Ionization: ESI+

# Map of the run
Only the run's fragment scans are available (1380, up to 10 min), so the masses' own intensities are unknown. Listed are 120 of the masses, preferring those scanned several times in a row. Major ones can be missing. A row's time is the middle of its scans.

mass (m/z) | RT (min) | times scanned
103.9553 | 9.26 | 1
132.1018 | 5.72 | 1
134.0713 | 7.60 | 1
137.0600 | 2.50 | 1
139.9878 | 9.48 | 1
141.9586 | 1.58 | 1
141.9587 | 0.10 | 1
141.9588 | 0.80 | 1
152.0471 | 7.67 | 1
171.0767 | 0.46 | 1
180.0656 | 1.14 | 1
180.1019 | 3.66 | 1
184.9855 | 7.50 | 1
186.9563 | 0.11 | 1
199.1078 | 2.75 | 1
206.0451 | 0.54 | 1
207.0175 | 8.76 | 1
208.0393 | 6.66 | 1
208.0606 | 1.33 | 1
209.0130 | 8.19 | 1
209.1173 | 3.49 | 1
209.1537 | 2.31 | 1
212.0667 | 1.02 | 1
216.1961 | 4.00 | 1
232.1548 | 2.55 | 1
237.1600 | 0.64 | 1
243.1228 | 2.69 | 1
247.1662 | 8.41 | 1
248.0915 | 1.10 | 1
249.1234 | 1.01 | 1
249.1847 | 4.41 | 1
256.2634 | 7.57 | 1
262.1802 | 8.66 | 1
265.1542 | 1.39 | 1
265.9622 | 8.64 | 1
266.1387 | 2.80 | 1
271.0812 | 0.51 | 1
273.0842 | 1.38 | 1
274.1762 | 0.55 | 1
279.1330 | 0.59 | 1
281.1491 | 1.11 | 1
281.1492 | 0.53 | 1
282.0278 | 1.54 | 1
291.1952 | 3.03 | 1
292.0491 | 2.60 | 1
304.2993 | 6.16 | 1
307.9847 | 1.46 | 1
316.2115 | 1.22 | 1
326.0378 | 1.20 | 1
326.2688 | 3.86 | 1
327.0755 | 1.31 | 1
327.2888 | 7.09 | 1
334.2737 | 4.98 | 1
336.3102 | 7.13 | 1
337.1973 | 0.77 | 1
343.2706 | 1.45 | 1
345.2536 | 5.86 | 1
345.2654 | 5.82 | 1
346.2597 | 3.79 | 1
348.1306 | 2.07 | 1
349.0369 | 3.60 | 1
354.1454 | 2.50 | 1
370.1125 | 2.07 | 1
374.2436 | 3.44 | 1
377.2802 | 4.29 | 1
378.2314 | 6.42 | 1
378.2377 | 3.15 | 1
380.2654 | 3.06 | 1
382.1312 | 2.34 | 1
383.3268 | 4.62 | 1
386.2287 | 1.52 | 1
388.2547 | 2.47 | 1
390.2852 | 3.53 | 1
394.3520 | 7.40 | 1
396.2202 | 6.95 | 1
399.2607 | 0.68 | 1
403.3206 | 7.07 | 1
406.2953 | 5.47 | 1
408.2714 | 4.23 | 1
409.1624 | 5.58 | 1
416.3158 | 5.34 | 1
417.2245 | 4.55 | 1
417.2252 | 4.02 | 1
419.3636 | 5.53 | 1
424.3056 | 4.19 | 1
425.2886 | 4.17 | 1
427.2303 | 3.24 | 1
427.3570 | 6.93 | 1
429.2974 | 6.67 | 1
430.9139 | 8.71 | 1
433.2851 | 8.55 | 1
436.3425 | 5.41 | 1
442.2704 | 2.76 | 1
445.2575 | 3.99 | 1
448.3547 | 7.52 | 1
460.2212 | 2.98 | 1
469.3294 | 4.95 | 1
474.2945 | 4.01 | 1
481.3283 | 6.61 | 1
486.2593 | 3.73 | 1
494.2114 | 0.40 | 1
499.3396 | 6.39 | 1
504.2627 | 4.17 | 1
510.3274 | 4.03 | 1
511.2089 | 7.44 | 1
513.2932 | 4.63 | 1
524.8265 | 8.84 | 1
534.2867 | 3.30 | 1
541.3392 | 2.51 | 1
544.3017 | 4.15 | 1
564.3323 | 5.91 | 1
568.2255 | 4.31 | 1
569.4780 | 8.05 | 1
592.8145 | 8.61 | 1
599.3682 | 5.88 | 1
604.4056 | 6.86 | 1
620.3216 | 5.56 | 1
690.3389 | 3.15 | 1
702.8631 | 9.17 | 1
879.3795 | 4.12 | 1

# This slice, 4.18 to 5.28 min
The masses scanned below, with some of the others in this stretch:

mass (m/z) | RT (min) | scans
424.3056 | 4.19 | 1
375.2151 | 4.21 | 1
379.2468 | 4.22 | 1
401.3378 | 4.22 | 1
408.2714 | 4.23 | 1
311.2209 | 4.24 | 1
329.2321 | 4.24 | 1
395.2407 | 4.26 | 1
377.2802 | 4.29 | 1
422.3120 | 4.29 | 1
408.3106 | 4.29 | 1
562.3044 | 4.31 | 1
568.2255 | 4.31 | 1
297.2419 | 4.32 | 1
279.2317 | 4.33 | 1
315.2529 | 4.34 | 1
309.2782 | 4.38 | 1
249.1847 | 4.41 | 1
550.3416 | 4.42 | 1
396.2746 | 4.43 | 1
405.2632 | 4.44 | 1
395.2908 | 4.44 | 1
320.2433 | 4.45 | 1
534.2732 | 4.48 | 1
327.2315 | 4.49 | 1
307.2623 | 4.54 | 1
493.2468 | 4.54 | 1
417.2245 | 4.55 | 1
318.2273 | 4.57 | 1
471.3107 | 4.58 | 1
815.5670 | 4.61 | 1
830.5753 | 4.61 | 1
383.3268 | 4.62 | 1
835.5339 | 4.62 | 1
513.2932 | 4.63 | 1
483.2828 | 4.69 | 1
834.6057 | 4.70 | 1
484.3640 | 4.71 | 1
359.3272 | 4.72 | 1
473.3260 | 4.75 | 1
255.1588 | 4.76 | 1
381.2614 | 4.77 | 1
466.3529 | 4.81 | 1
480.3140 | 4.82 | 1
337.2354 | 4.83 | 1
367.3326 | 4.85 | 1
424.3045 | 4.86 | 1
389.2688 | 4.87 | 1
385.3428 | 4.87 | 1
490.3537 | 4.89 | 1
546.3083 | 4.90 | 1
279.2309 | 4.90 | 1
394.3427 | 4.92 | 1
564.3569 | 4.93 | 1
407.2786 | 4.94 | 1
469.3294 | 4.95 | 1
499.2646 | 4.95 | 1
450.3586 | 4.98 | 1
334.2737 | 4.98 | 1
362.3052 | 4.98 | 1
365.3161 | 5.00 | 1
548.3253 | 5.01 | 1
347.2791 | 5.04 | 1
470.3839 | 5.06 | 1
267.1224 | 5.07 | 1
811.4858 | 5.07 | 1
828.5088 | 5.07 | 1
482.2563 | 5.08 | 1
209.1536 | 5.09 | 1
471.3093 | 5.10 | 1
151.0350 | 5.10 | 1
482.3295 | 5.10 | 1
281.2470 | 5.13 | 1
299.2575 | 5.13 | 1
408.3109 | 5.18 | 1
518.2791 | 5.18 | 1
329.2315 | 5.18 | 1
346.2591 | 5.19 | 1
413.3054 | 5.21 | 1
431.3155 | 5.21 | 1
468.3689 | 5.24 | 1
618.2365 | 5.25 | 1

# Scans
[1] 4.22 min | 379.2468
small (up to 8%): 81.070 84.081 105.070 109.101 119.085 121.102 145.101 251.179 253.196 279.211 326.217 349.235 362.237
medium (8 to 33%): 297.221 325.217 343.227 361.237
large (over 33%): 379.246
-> The ion is best explained as C22H35O5+.
Peak formulas, by exact mass:
m/z 81.070 C6H9+
m/z 105.070 C8H9+
m/z 109.101 C8H13+
m/z 119.085 C9H11+
m/z 121.102 C9H13+
m/z 145.101 C11H13+
m/z 251.179 C19H23+
m/z 253.196 C19H25+
m/z 279.211 C21H27+
m/z 297.221 C21H29O+
m/z 325.217 C22H29O2+ (3 H2O lost)
m/z 343.227 C22H31O3+ (2 H2O lost)
m/z 361.237 C22H33O4+ (H2O lost)
m/z 379.246 C22H35O5+ (precursor)

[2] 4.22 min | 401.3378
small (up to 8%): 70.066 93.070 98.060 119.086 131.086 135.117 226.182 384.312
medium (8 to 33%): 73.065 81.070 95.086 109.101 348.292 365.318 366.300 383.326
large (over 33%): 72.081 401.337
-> Ion C22H45N2O4+, likely [M+H]+ of C22H44N2O4; structure open. Confidence 0.95.
Peak formulas, by exact mass:
m/z 70.066 C4H8N+
m/z 72.081 C4H10N+
m/z 73.065 C4H9O+
m/z 81.070 C6H9+
m/z 93.070 C7H9+
m/z 95.086 C7H11+
m/z 98.060 C5H8NO+
m/z 109.101 C8H13+
m/z 119.086 C9H11+
m/z 131.086 C10H11+
m/z 135.117 C10H15+
m/z 348.292 C22H38NO2+ (2 H2O + NH3 lost)
m/z 365.318 C22H41N2O2+ (2 H2O lost)
m/z 366.300 C22H40NO3+ (H2O + NH3 lost)
m/z 383.326 C22H43N2O3+ (H2O lost)
m/z 384.312 C22H42NO4+ (NH3 lost)
m/z 401.337 C22H45N2O4+ (precursor)

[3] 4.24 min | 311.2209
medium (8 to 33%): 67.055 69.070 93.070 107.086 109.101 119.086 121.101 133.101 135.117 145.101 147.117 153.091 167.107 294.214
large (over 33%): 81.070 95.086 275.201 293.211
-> Composition C18H31O4+; not identified further. Confidence 1.00. Likely class: Fatty Acyls.
Peak formulas, by exact mass:
m/z 67.055 C5H7+
m/z 69.070 C5H9+
m/z 81.070 C6H9+
m/z 93.070 C7H9+
m/z 95.086 C7H11+
m/z 107.086 C8H11+
m/z 109.101 C8H13+
m/z 119.086 C9H11+
m/z 121.101 C9H13+
m/z 133.101 C10H13+
m/z 135.117 C10H15+
m/z 145.101 C11H13+
m/z 147.117 C11H15+
m/z 153.091 C9H13O2+
m/z 167.107 C10H15O2+
m/z 275.201 C18H27O2+ (2 H2O lost)
m/z 293.211 C18H29O3+ (H2O lost)

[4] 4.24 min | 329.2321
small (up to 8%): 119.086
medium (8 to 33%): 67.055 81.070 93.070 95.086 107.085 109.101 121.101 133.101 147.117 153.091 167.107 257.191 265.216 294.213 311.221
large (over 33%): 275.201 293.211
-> Composition C18H33O5+; not identified further. Confidence 1.00.
Peak formulas, by exact mass:
m/z 67.055 C5H7+
m/z 81.070 C6H9+
m/z 93.070 C7H9+
m/z 95.086 C7H11+
m/z 107.085 C8H11+
m/z 109.101 C8H13+
m/z 119.086 C9H11+
m/z 121.101 C9H13+
m/z 133.101 C10H13+
m/z 147.117 C11H15+
m/z 153.091 C9H13O2+
m/z 167.107 C10H15O2+
m/z 257.191 C18H25O+
m/z 265.216 C17H29O2+ (CH2O2 + H2O lost)
m/z 275.201 C18H27O2+ (3 H2O lost)
m/z 293.211 C18H29O3+ (2 H2O lost)
m/z 311.221 C18H31O4+ (H2O lost)

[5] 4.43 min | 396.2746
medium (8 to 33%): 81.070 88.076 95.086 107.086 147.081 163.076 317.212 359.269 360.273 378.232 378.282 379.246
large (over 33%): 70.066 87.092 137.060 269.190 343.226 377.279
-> Composition C22H38NO5+; not identified further. Confidence 0.93.
Peak formulas, by exact mass:
m/z 81.070 C6H9+
m/z 95.086 C7H11+
m/z 107.086 C8H11+
m/z 137.060 C8H9O2+
m/z 147.081 C10H11O+
m/z 163.076 C10H11O2+
m/z 269.190 C19H25O+
m/z 317.212 C20H29O3+
m/z 343.226 C22H31O3+ (2 H2O + NH3 lost)

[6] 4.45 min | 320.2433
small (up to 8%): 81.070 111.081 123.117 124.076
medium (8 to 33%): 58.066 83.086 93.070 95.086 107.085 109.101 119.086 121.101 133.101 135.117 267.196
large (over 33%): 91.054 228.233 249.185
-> Composition C16H34NO5+; not identified further. Confidence 0.99.
Peak formulas, by exact mass:
m/z 81.070 C6H9+
m/z 83.086 C6H11+
m/z 91.054 C7H7+
m/z 93.070 C7H9+
m/z 95.086 C7H11+
m/z 107.085 C8H11+
m/z 109.101 C8H13+
m/z 111.081 C7H11O+
m/z 119.086 C9H11+
m/z 121.101 C9H13+
m/z 123.117 C9H15+
m/z 133.101 C10H13+
m/z 135.117 C10H15+
m/z 228.233 C14H30NO+ (C2H4O4 lost)
m/z 249.185 C16H25O2+
m/z 267.196 C16H27O3+ (2 H2O + NH3 lost)

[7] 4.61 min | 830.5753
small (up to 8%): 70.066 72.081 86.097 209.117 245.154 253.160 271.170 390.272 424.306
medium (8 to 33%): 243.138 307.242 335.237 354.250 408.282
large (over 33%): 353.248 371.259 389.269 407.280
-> [2M+NH4]+ of C24H38O5; probably 7-Ketodeoxycholic acid, CC(CCC(=O)O)C1CCC2C3C(=O)CC4CC(O)CCC4(C)C3CC(O)C12C or a near isomer. Another ion of the same compound would help confirm this. Confidence 0.73.
Peak formulas, by exact mass:
m/z 86.097 C5H12N+
m/z 243.138 C16H19O2+
m/z 307.242 C23H31+
m/z 335.237 C24H31O+
m/z 353.248 C24H33O2+
m/z 371.259 C24H35O3+
m/z 389.269 C24H37O4+
m/z 407.280 C24H39O5+
m/z 424.306 C24H42NO5+

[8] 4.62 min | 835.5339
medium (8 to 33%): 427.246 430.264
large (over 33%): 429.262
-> Comes out with scan 7, and the two masses fit one molecule, C24H38O5, as [2M+NH4]+ there and [2M+Na]+ here. So this ion is probably C48H76NaO10+.

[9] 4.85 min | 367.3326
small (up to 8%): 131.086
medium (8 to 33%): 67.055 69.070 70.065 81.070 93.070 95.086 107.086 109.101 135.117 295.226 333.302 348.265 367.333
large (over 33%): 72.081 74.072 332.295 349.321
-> Composition C22H43N2O2+; not identified further. Confidence 1.00.
Peak formulas, by exact mass:
m/z 67.055 C5H7+
m/z 69.070 C5H9+
m/z 70.065 C4H8N+
m/z 72.081 C4H10N+
m/z 81.070 C6H9+
m/z 93.070 C7H9+
m/z 95.086 C7H11+
m/z 107.086 C8H11+
m/z 109.101 C8H13+
m/z 131.086 C10H11+
m/z 135.117 C10H15+
m/z 332.295 C22H38NO+ (H2O + NH3 lost)
m/z 349.321 C22H41N2O+ (H2O lost)
m/z 367.333 C22H43N2O2+ (precursor)

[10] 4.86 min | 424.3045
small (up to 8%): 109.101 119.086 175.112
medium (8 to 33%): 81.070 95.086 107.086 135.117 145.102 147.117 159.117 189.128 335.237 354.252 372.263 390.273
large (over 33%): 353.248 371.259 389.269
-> [M+NH4]+ of C24H38O5; probably CC(CCC(=O)O)C1CCC2C3C(=O)C(O)C4CC(O)CCC4(C)C3CCC12C or a near isomer. Confidence 0.74.
Peak formulas, by exact mass:
m/z 81.070 C6H9+
m/z 95.086 C7H11+
m/z 107.086 C8H11+
m/z 109.101 C8H13+
m/z 119.086 C9H11+
m/z 135.117 C10H15+
m/z 145.102 C11H13+
m/z 147.117 C11H15+
m/z 159.117 C12H15+
m/z 175.112 C12H15O+
m/z 189.128 C13H17O+
m/z 335.237 C24H31O+
m/z 353.248 C24H33O2+
m/z 371.259 C24H35O3+ (2 H2O + NH3 lost)
m/z 389.269 C24H37O4+ (H2O + NH3 lost)
Chance of each structure for C24H38O5 [M+NH4]+:
CC(CCC(=O)O)C1CCC2C3C(=O)C(O)C4CC(O)CCC4(C)C3CCC12C: 0.14
something else: 0.86

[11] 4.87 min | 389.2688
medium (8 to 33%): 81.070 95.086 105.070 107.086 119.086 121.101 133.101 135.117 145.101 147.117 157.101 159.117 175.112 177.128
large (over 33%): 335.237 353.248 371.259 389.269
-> Appears at about the same time as scan 10, and together they fit one molecule, C24H38O5, as [M+NH4]+ there and [M+H-H2O]+ here. That would make the ion C24H37O4+.
Peak formulas, by exact mass:
m/z 81.070 C6H9+
m/z 95.086 C7H11+
m/z 105.070 C8H9+
m/z 107.086 C8H11+
m/z 119.086 C9H11+
m/z 121.101 C9H13+
m/z 133.101 C10H13+
m/z 135.117 C10H15+
m/z 145.101 C11H13+
m/z 147.117 C11H15+
m/z 157.101 C12H13+
m/z 159.117 C12H15+
m/z 175.112 C12H15O+
m/z 177.128 C12H17O+
m/z 335.237 C24H31O+ (3 H2O lost)
m/z 353.248 C24H33O2+ (2 H2O lost)
m/z 371.259 C24H35O3+ (H2O lost)
m/z 389.269 C24H37O4+ (precursor)

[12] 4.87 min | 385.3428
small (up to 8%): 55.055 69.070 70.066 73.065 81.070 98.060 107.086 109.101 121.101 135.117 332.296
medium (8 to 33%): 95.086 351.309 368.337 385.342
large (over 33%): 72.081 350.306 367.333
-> Ion C22H45N2O3+, likely [M+H]+ of C22H44N2O3; structure open. Confidence 0.98.
Peak formulas, by exact mass:
m/z 72.081 C4H10N+
m/z 73.065 C4H9O+
m/z 81.070 C6H9+
m/z 95.086 C7H11+
m/z 109.101 C8H13+
m/z 121.101 C9H13+
m/z 332.296 C22H38NO+ (2 H2O + NH3 lost)
m/z 350.306 C22H40NO2+ (H2O + NH3 lost)
m/z 367.333 C22H43N2O2+ (H2O lost)
m/z 385.342 C22H45N2O3+ (precursor)

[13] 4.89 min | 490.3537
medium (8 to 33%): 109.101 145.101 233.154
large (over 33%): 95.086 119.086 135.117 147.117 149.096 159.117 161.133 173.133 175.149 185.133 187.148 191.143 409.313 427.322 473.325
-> Composition C29H48NO5+; not identified further. Confidence 0.96.
Peak formulas, by exact mass:
m/z 95.086 C7H11+
m/z 109.101 C8H13+
m/z 119.086 C9H11+
m/z 135.117 C10H15+
m/z 145.101 C11H13+
m/z 147.117 C11H15+
m/z 149.096 C10H13O+
m/z 159.117 C12H15+
m/z 161.133 C12H17+
m/z 173.133 C13H17+
m/z 175.149 C13H19+
m/z 185.133 C14H17+
m/z 187.148 C14H19+
m/z 191.143 C13H19O+
m/z 233.154 C15H21O2+
m/z 409.313 C28H41O2+
m/z 427.322 C28H43O3+ (CH5NO2 lost)
m/z 473.325 C29H45O5+ (NH3 lost)

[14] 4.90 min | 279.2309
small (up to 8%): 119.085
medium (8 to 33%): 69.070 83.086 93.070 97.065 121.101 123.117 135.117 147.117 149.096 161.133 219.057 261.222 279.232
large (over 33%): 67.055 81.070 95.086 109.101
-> Composition C18H31O2+; not identified further. Confidence 1.00. Likely class: Fatty Acyls.
Peak formulas, by exact mass:
m/z 67.055 C5H7+
m/z 69.070 C5H9+
m/z 81.070 C6H9+
m/z 83.086 C6H11+
m/z 93.070 C7H9+
m/z 95.086 C7H11+
m/z 97.065 C6H9O+
m/z 109.101 C8H13+
m/z 119.085 C9H11+
m/z 121.101 C9H13+
m/z 123.117 C9H15+
m/z 135.117 C10H15+
m/z 147.117 C11H15+
m/z 149.096 C10H13O+
m/z 161.133 C12H17+
m/z 261.222 C18H29O+ (H2O lost)
m/z 279.232 C18H31O2+ (precursor)

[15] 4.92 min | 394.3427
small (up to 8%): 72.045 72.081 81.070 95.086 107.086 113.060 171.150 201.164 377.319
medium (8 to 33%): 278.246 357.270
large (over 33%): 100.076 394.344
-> Ion C23H44N3O2+, likely [M+H]+ of C23H43N3O2; structure open. Confidence 0.95.
Peak formulas, by exact mass:
m/z 72.081 C4H10N+
m/z 95.086 C7H11+
m/z 100.076 C5H10NO+
m/z 171.150 C9H19N2O+
m/z 377.319 C23H41N2O2+ (NH3 lost)
m/z 394.344 C23H44N3O2+ (precursor)
Chance of each structure for C23H43N3O2 [M+H]+:
CCCCCC=CCC=CCCCC(=O)NCCCCNCCCNC(C)=O (in silico): 0.15
something else: 0.85

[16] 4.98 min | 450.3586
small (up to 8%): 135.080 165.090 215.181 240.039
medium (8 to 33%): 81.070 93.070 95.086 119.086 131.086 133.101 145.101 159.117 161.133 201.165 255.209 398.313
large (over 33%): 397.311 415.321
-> Ion C27H48NO4+, likely [M+NH4]+ of C27H44O4; structure open. Confidence 0.92. Likely class: Steroids and steroid derivatives.
Peak formulas, by exact mass:
m/z 81.070 C6H9+
m/z 93.070 C7H9+
m/z 95.086 C7H11+
m/z 119.086 C9H11+
m/z 131.086 C10H11+
m/z 133.101 C10H13+
m/z 135.080 C9H11O+
m/z 145.101 C11H13+
m/z 159.117 C12H15+
m/z 161.133 C12H17+
m/z 397.311 C27H41O2+ (2 H2O + NH3 lost)
m/z 415.321 C27H43O3+ (H2O + NH3 lost)
Chance of each structure for C27H44O4 [M+NH4]+:
3beta,7alpha-Dihydroxy-5-cholestenoate, CC(CCCC(C)C1CCC2C3C(O)C=C4CC(O)CCC4(C)C3CCC12C)C(=O)O: 0.42
CCC1C(O)C2C3CCC(C(C)CCC(=O)O)C3(C)CCC2C2(C)CCC(=O)CC12C: 0.03
CC(CCCC(C)C1CCC2C3CC(=O)C4CC(O)CCC4(C)C3CCC12C)C(=O)O (in silico): 0.03
something else: 0.52

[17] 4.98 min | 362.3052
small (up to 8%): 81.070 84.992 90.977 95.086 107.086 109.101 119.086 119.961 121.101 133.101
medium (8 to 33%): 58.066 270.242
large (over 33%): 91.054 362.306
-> Composition C23H40NO2+; not identified further. Confidence 1.00. Likely class: Benzene and substituted derivatives.
Peak formulas, by exact mass:
m/z 58.066 C3H8N+
m/z 91.054 C7H7+
m/z 95.086 C7H11+
m/z 107.086 C8H11+
m/z 119.086 C9H11+
m/z 270.242 C16H32NO2+ (C7H8 lost)
m/z 362.306 C23H40NO2+ (precursor)

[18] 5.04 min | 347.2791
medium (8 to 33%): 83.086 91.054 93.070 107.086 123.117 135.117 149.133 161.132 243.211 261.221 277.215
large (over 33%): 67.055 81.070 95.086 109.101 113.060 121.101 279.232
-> Ion C19H39O5+, likely [M+H]+ of C19H38O5; structure open. Confidence 0.98. Likely class: Fatty Acyls.
Peak formulas, by exact mass:
m/z 67.055 C5H7+
m/z 81.070 C6H9+
m/z 83.086 C6H11+
m/z 91.054 C7H7+
m/z 93.070 C7H9+
m/z 95.086 C7H11+
m/z 107.086 C8H11+
m/z 109.101 C8H13+
m/z 113.060 C6H9O2+
m/z 121.101 C9H13+
m/z 123.117 C9H15+
m/z 135.117 C10H15+
m/z 149.133 C11H17+
m/z 161.132 C12H17+
m/z 243.211 C18H27+
m/z 261.221 C18H29O+
m/z 277.215 C18H29O2+
m/z 279.232 C18H31O2+

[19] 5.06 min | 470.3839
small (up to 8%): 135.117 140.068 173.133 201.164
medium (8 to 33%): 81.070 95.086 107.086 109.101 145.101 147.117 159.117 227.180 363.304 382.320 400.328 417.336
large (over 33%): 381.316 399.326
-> Ion C27H52NO5+, likely [M+NH4]+ of C27H48O5; structure open. Confidence 0.99.
Peak formulas, by exact mass:
m/z 81.070 C6H9+
m/z 95.086 C7H11+
m/z 107.086 C8H11+
m/z 109.101 C8H13+
m/z 135.117 C10H15+
m/z 145.101 C11H13+
m/z 147.117 C11H15+
m/z 159.117 C12H15+
m/z 173.133 C13H17+
m/z 201.164 C15H21+
m/z 227.180 C17H23+
m/z 381.316 C27H41O+
m/z 399.326 C27H43O2+
m/z 417.336 C27H45O3+ (2 H2O + NH3 lost)
Chance of each structure for C27H48O5 [M+NH4]+:
5beta-Bufol, CC(CCCC(C)(O)CO)C1CCC2C3C(O)CC4CC(O)CCC4(C)C3CC(O)C12C: 0.14
5b-Cholestane-3a,7a,12a,24,25-pentol, CC(CCC(O)C(C)(C)O)C1CCC2C3C(O)CC4CC(O)CCC4(C)C3CC(O)C12C: 0.08
5b-Cholestane-3a,7a,12a,23R,25-pentol, CC(CC(O)CC(C)(C)O)C1CCC2C3C(O)CC4CC(O)CCC4(C)C3CC(O)C12C: 0.05
5beta-cholestane-3alpha,7alpha,12alpha,24,26-pentol, CC(CO)C(O)CCC(C)C1CCC2C3C(O)CC4CC(O)CCC4(C)C3CC(O)C12C: 0.04
something else: 0.69

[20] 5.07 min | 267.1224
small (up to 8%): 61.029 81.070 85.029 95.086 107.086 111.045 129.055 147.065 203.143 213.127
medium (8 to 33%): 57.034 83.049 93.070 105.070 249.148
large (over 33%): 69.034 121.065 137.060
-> Composition C14H19O5+; not identified further. Confidence 1.00.
Peak formulas, by exact mass:
m/z 57.034 C3H5O+
m/z 61.029 C2H5O2+
m/z 69.034 C4H5O+
m/z 81.070 C6H9+
m/z 83.049 C5H7O+
m/z 85.029 C4H5O2+
m/z 93.070 C7H9+
m/z 95.086 C7H11+
m/z 105.070 C8H9+
m/z 107.086 C8H11+
m/z 111.045 C6H7O2+
m/z 121.065 C8H9O+
m/z 129.055 C6H9O3+
m/z 137.060 C8H9O2+
m/z 147.065 C6H11O4+

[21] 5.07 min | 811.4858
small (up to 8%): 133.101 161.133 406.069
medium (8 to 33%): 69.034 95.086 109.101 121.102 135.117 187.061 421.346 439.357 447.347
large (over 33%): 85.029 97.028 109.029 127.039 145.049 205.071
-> Ion C43H71O14+, likely [M+H]+ of C43H70O14; structure open. Confidence 0.96.
Peak formulas, by exact mass:
m/z 69.034 C4H5O+
m/z 85.029 C4H5O2+
m/z 95.086 C7H11+
m/z 97.028 C5H5O2+
m/z 109.029 C6H5O2+
m/z 109.101 C8H13+
m/z 121.102 C9H13+
m/z 127.039 C6H7O3+
m/z 133.101 C10H13+
m/z 135.117 C10H15+
m/z 145.049 C6H9O4+
m/z 161.133 C12H17+
m/z 187.061 C8H11O5+
m/z 205.071 C8H13O6+
m/z 421.346 C30H45O+
m/z 439.357 C30H47O2+
m/z 447.347 C28H47O4+

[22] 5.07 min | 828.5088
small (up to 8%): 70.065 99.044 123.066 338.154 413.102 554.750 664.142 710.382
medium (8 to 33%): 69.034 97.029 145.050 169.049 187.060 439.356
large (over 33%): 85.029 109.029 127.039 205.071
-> Ion C43H74NO14+, likely [M+NH4]+ of C43H70O14; structure open. Confidence 0.95. Likely class: Prenol lipids.
Peak formulas, by exact mass:
m/z 69.034 C4H5O+
m/z 85.029 C4H5O2+
m/z 97.029 C5H5O2+
m/z 99.044 C5H7O2+
m/z 109.029 C6H5O2+
m/z 123.066 C4H11O4+
m/z 127.039 C6H7O3+
m/z 145.050 C6H9O4+
m/z 169.049 C8H9O4+
m/z 187.060 C8H11O5+
m/z 205.071 C8H13O6+
m/z 338.154 C24H20NO+
m/z 413.102 C25H17O6+
m/z 439.356 C30H47O2+

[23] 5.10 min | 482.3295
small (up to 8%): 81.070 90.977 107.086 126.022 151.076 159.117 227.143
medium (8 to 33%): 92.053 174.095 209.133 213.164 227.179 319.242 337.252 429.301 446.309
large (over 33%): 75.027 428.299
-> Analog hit: Met-CA | CSCCC(NC(=O)CCC(C)C1CCC2C3C(O)CC4CC(O)CCC4(C)C3CC(O)C12C)C(=O)O | [M+H]+ | delta -58.0055 | -C2H2O2. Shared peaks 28, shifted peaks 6. That gives C27H47NO4S ([M+H]+). The scaffold is a hypothesis.
Peak formulas, by exact mass:
m/z 75.027 C3H7S+
m/z 92.053 C3H10NS+
m/z 107.086 C8H11+
m/z 159.117 C12H15+
m/z 174.095 C8H16NOS+
m/z 209.133 C16H17+
m/z 213.164 C16H21+
m/z 227.143 C16H19O+
m/z 227.179 C17H23+
m/z 319.242 C24H31+
m/z 337.252 C24H33O+
m/z 428.299 C27H42NOS+ (3 H2O lost)
m/z 446.309 C27H44NO2S+ (2 H2O lost)

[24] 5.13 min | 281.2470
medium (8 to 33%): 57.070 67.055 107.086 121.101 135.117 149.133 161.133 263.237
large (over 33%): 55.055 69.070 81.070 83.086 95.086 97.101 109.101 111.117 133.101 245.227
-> Composition C18H33O2+; not identified further. Confidence 1.00.
Peak formulas, by exact mass:
m/z 55.055 C4H7+
m/z 57.070 C4H9+
m/z 67.055 C5H7+
m/z 69.070 C5H9+
m/z 81.070 C6H9+
m/z 83.086 C6H11+
m/z 95.086 C7H11+
m/z 97.101 C7H13+
m/z 107.086 C8H11+
m/z 109.101 C8H13+
m/z 111.117 C8H15+
m/z 121.101 C9H13+
m/z 133.101 C10H13+
m/z 135.117 C10H15+
m/z 149.133 C11H17+
m/z 245.227 C18H29+ (2 H2O lost)
m/z 263.237 C18H31O+ (H2O lost)

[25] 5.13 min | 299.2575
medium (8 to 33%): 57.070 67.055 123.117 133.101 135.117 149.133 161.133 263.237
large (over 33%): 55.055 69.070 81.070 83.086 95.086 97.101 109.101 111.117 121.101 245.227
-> Composition C18H35O3+; not identified further. Confidence 1.00.
Peak formulas, by exact mass:
m/z 55.055 C4H7+
m/z 57.070 C4H9+
m/z 67.055 C5H7+
m/z 69.070 C5H9+
m/z 81.070 C6H9+
m/z 83.086 C6H11+
m/z 95.086 C7H11+
m/z 97.101 C7H13+
m/z 109.101 C8H13+
m/z 111.117 C8H15+
m/z 121.101 C9H13+
m/z 123.117 C9H15+
m/z 133.101 C10H13+
m/z 135.117 C10H15+
m/z 149.133 C11H17+
m/z 161.133 C12H17+
m/z 245.227 C18H29+ (3 H2O lost)
m/z 263.237 C18H31O+ (2 H2O lost)

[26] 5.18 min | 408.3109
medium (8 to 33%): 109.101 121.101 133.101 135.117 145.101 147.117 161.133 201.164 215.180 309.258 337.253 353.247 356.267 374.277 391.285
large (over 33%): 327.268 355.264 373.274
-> Formula C24H38O4, ion [M+NH4]+. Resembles 12-Ketolithocholic acid (C1CC(C(C)CCC(=O)O)C2(C)C(=O)CC3C(CCC4CC(O)CCC43C)C12) but not peak for peak; possibly an isomer.
Peak formulas, by exact mass:
m/z 109.101 C8H13+
m/z 121.101 C9H13+
m/z 133.101 C10H13+
m/z 135.117 C10H15+
m/z 145.101 C11H13+
m/z 147.117 C11H15+
m/z 161.133 C12H17+
m/z 201.164 C15H21+
m/z 215.180 C16H23+
m/z 309.258 C23H33+
m/z 337.253 C24H33O+
m/z 355.264 C24H35O2+ (2 H2O + NH3 lost)
m/z 373.274 C24H37O3+ (H2O + NH3 lost)
m/z 391.285 C24H39O4+ (NH3 lost)

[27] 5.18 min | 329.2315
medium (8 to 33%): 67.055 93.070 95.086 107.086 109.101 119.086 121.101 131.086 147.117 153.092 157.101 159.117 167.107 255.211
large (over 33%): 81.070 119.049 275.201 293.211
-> Composition C18H33O5+; not identified further. Confidence 1.00. Likely class: Fatty Acyls.
Peak formulas, by exact mass:
m/z 67.055 C5H7+
m/z 81.070 C6H9+
m/z 93.070 C7H9+
m/z 95.086 C7H11+
m/z 107.086 C8H11+
m/z 109.101 C8H13+
m/z 119.049 C8H7O+
m/z 119.086 C9H11+
m/z 121.101 C9H13+
m/z 131.086 C10H11+
m/z 147.117 C11H15+
m/z 153.092 C9H13O2+
m/z 157.101 C12H13+
m/z 159.117 C12H15+
m/z 167.107 C10H15O2+
m/z 275.201 C18H27O2+ (3 H2O lost)
m/z 293.211 C18H29O3+ (2 H2O lost)

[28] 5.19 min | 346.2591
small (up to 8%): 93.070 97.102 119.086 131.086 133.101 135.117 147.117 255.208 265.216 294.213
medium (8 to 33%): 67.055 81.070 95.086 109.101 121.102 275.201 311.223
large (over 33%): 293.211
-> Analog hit: alprostadil | CCCCCC(O)C=CC1C(O)CC(=O)C1CCCCCCC(=O)O | [M+NH4]+ | delta -26.0157 | -C2H2. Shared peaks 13, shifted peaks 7. So [M+NH4]+ of C18H32O5. The formula is firmer than the structure.
Peak formulas, by exact mass:
m/z 67.055 C5H7+
m/z 81.070 C6H9+
m/z 93.070 C7H9+
m/z 95.086 C7H11+
m/z 97.102 C7H13+
m/z 109.101 C8H13+
m/z 119.086 C9H11+
m/z 121.102 C9H13+
m/z 131.086 C10H11+
m/z 133.101 C10H13+
m/z 135.117 C10H15+
m/z 147.117 C11H15+
m/z 265.216 C17H29O2+
m/z 275.201 C18H27O2+
m/z 293.211 C18H29O3+ (2 H2O + NH3 lost)
m/z 311.223 C18H31O4+ (H2O + NH3 lost)

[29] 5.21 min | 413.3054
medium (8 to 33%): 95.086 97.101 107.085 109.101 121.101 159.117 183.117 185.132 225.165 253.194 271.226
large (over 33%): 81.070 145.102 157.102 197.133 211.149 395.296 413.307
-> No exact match. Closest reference: 3-hydroxy-5-cholestenoic acid, CC(CCCC(C)C1CCC2C3CC=C4CC(O)CCC4(C)C3CCC12C)C(=O)O ([M+H]+ 417.3363), shifted by -4.0313 (-H4). 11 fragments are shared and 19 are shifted. That gives C27H40O3 ([M+H]+). The scaffold is a hypothesis.
Peak formulas, by exact mass:
m/z 81.070 C6H9+
m/z 95.086 C7H11+
m/z 97.101 C7H13+
m/z 107.085 C8H11+
m/z 109.101 C8H13+
m/z 121.101 C9H13+
m/z 145.102 C11H13+
m/z 157.102 C12H13+
m/z 159.117 C12H15+
m/z 183.117 C14H15+
m/z 197.133 C15H17+
m/z 211.149 C16H19+
m/z 225.165 C17H21+
m/z 253.194 C19H25+
m/z 395.296 C27H39O2+ (H2O lost)
m/z 413.307 C27H41O3+ (precursor)

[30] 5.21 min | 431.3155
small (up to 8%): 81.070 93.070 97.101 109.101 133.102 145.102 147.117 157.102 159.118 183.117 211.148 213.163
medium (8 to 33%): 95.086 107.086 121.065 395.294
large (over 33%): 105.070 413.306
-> Composition C27H43O4+; not identified further. Confidence 1.00.
Peak formulas, by exact mass:
m/z 81.070 C6H9+
m/z 93.070 C7H9+
m/z 95.086 C7H11+
m/z 97.101 C7H13+
m/z 105.070 C8H9+
m/z 107.086 C8H11+
m/z 109.101 C8H13+
m/z 121.065 C8H9O+
m/z 133.102 C10H13+
m/z 145.102 C11H13+
m/z 147.117 C11H15+
m/z 157.102 C12H13+
m/z 159.118 C12H15+
m/z 183.117 C14H15+
m/z 211.148 C16H19+
m/z 395.294 C27H39O2+ (2 H2O lost)
m/z 413.306 C27H41O3+ (H2O lost)

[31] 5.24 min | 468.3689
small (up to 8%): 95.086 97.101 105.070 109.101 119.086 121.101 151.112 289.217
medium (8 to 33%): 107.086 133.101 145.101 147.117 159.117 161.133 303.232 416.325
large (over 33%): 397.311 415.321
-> [M+NH4]+ of C27H46O5. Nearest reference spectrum trihydroxycholestanoic acid, CC(CCCC(C)C1CCC2C3C(O)CC4CC(O)CCC4(C)C3CC(O)C12C)C(=O)O; the fit is partial, so an isomer is as likely.
Peak formulas, by exact mass:
m/z 95.086 C7H11+
m/z 97.101 C7H13+
m/z 105.070 C8H9+
m/z 107.086 C8H11+
m/z 109.101 C8H13+
m/z 119.086 C9H11+
m/z 121.101 C9H13+
m/z 133.101 C10H13+
m/z 145.101 C11H13+
m/z 147.117 C11H15+
m/z 159.117 C12H15+
m/z 161.133 C12H17+
m/z 397.311 C27H41O2+
m/z 415.321 C27H43O3+ (2 H2O + NH3 lost)

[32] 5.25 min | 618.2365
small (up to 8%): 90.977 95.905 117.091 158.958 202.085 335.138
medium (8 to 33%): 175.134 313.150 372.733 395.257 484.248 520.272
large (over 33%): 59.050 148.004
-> Ion C26H45NNaO10S2+, likely [M+Na]+ of C26H45NO10S2; structure open. Confidence 0.95. Likely class: Steroids and steroid derivatives.
Peak formulas, by exact mass:
m/z 59.050 C3H7O+
m/z 117.091 C6H13O2+
m/z 158.958 C5H3O2S2+
m/z 175.134 C9H19O3+
m/z 520.272 C26H43NNaO6S+ (H2O4S lost)

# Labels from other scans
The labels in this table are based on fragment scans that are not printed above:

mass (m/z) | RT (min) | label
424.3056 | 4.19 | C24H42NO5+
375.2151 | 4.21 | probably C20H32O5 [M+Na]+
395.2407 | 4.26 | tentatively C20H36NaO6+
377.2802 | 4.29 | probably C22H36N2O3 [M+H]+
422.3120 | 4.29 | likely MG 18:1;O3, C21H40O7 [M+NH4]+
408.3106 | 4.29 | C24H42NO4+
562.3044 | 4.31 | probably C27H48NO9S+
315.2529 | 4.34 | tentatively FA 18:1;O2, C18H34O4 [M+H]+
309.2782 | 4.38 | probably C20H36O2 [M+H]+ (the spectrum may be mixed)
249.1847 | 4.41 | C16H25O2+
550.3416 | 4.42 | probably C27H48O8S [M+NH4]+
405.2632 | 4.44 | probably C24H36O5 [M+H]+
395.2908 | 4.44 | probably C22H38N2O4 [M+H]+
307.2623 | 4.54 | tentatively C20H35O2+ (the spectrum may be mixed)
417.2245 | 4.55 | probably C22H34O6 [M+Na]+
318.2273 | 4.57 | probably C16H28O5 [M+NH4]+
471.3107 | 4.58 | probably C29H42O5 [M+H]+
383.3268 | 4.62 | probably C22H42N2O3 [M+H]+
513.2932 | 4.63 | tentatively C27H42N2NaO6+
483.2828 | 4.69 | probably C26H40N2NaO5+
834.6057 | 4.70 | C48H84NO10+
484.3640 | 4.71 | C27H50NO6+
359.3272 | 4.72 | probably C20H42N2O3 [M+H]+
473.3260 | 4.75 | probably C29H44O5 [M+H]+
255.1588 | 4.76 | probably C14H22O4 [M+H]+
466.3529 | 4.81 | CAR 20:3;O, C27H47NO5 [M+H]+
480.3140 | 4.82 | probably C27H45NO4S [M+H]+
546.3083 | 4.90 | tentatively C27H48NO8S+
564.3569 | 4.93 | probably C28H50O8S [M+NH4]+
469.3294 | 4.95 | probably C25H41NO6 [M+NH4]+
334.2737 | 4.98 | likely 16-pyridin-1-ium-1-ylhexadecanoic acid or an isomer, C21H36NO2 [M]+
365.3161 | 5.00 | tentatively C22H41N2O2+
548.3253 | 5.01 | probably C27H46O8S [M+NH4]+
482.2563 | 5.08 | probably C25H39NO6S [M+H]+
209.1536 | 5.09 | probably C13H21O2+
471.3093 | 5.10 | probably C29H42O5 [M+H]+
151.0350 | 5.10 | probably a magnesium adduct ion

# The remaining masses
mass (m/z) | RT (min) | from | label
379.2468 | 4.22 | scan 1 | C22H35O5+
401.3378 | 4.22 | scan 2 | probably C22H44N2O4 [M+H]+
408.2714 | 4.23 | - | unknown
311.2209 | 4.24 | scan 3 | C18H31O4+
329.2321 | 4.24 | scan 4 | C18H33O5+
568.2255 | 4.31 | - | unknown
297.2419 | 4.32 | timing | probably [M+H-H2O]+ of the molecule that gives 315.2529 (tentatively FA 18:1;O2)
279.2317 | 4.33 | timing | probably [M+H-2H2O]+ of the molecule that gives 315.2529 (tentatively FA 18:1;O2)
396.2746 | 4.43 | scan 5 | C22H38NO5+
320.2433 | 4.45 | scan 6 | C16H34NO5+
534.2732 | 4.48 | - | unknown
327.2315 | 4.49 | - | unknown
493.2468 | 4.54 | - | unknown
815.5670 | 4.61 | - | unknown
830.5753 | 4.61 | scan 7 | likely 7-Ketodeoxycholic acid or an isomer, C24H38O5 [2M+NH4]+
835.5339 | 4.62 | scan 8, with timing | probably [2M+Na]+ of the molecule that gives 830.5753 (likely 7-Ketodeoxycholic acid or an isomer)
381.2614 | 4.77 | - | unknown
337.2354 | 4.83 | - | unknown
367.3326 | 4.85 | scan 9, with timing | probably [M+H-H2O]+ of the molecule that gives 385.3428 (C22H44N2O3)
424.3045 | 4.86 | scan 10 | likely CC(CCC(=O)O)C1CCC2C3C(=O)C(O)C4CC(O)CCC4(C)C3CCC12C or an isomer, C24H38O5 [M+NH4]+
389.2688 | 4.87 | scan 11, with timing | probably [M+H-H2O]+ of the molecule that gives 424.3045 (C24H38O5)
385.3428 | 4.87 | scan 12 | probably C22H44N2O3 [M+H]+
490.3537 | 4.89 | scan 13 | C29H48NO5+
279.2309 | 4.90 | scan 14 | C18H31O2+
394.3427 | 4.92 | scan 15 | probably C23H43N3O2 [M+H]+
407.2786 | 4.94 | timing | probably [M+H]+ of the molecule that gives 424.3045 (C24H38O5)
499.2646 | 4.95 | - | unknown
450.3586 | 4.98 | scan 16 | probably C27H44O4 [M+NH4]+
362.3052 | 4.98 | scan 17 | C23H40NO2+
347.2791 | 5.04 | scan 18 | probably C19H38O5 [M+H]+
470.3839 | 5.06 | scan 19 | probably C27H48O5 [M+NH4]+
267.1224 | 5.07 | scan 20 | C14H19O5+
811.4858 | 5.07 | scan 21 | probably C43H70O14 [M+H]+
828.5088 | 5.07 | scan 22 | probably C43H70O14 [M+NH4]+
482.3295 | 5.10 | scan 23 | probably C27H47NO4S [M+H]+
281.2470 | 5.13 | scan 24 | C18H33O2+
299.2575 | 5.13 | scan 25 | C18H35O3+
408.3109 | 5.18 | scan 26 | tentatively 12-Ketolithocholic acid or an isomer, C24H38O4 [M+NH4]+
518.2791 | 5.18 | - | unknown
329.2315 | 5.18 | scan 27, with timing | probably [M+H]+ of the molecule that gives 346.2591 (C18H32O5)
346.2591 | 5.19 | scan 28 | probably C18H32O5 [M+NH4]+
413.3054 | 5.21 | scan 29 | probably C27H40O3 [M+H]+
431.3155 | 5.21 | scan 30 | C27H43O4+
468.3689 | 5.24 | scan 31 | tentatively trihydroxycholestanoic acid or an isomer, C27H46O5 [M+NH4]+
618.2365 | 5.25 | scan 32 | probably C26H45NO10S2 [M+Na]+

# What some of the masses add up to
- At 4.34 min, 3 masses probably come from one molecule, tentatively FA 18:1;O2 (C18H34O4): 315.2529 [M+H]+, 297.2419 [M+H-H2O]+ and 279.2317 [M+H-2H2O]+.
- At 4.61 min, 2 masses probably come from one molecule, likely 7-Ketodeoxycholic acid or an isomer (C24H38O5): 830.5753 [2M+NH4]+ and 835.5339 [2M+Na]+.
- At 4.86 min, 3 masses probably come from one molecule, likely CC(CCC(=O)O)C1CCC2C3C(=O)C(O)C4CC(O)CCC4(C)C3CCC12C or an isomer (C24H38O5): 424.3045 [M+NH4]+, 407.2786 [M+H]+ and 389.2688 [M+H-H2O]+.
- At 4.87 min, 2 masses probably come from one molecule, C22H44N2O3: 385.3428 [M+H]+ and 367.3326 [M+H-H2O]+.
- At 5.19 min, 2 masses probably come from one molecule, C18H32O5: 346.2591 [M+NH4]+ and 329.2315 [M+H]+.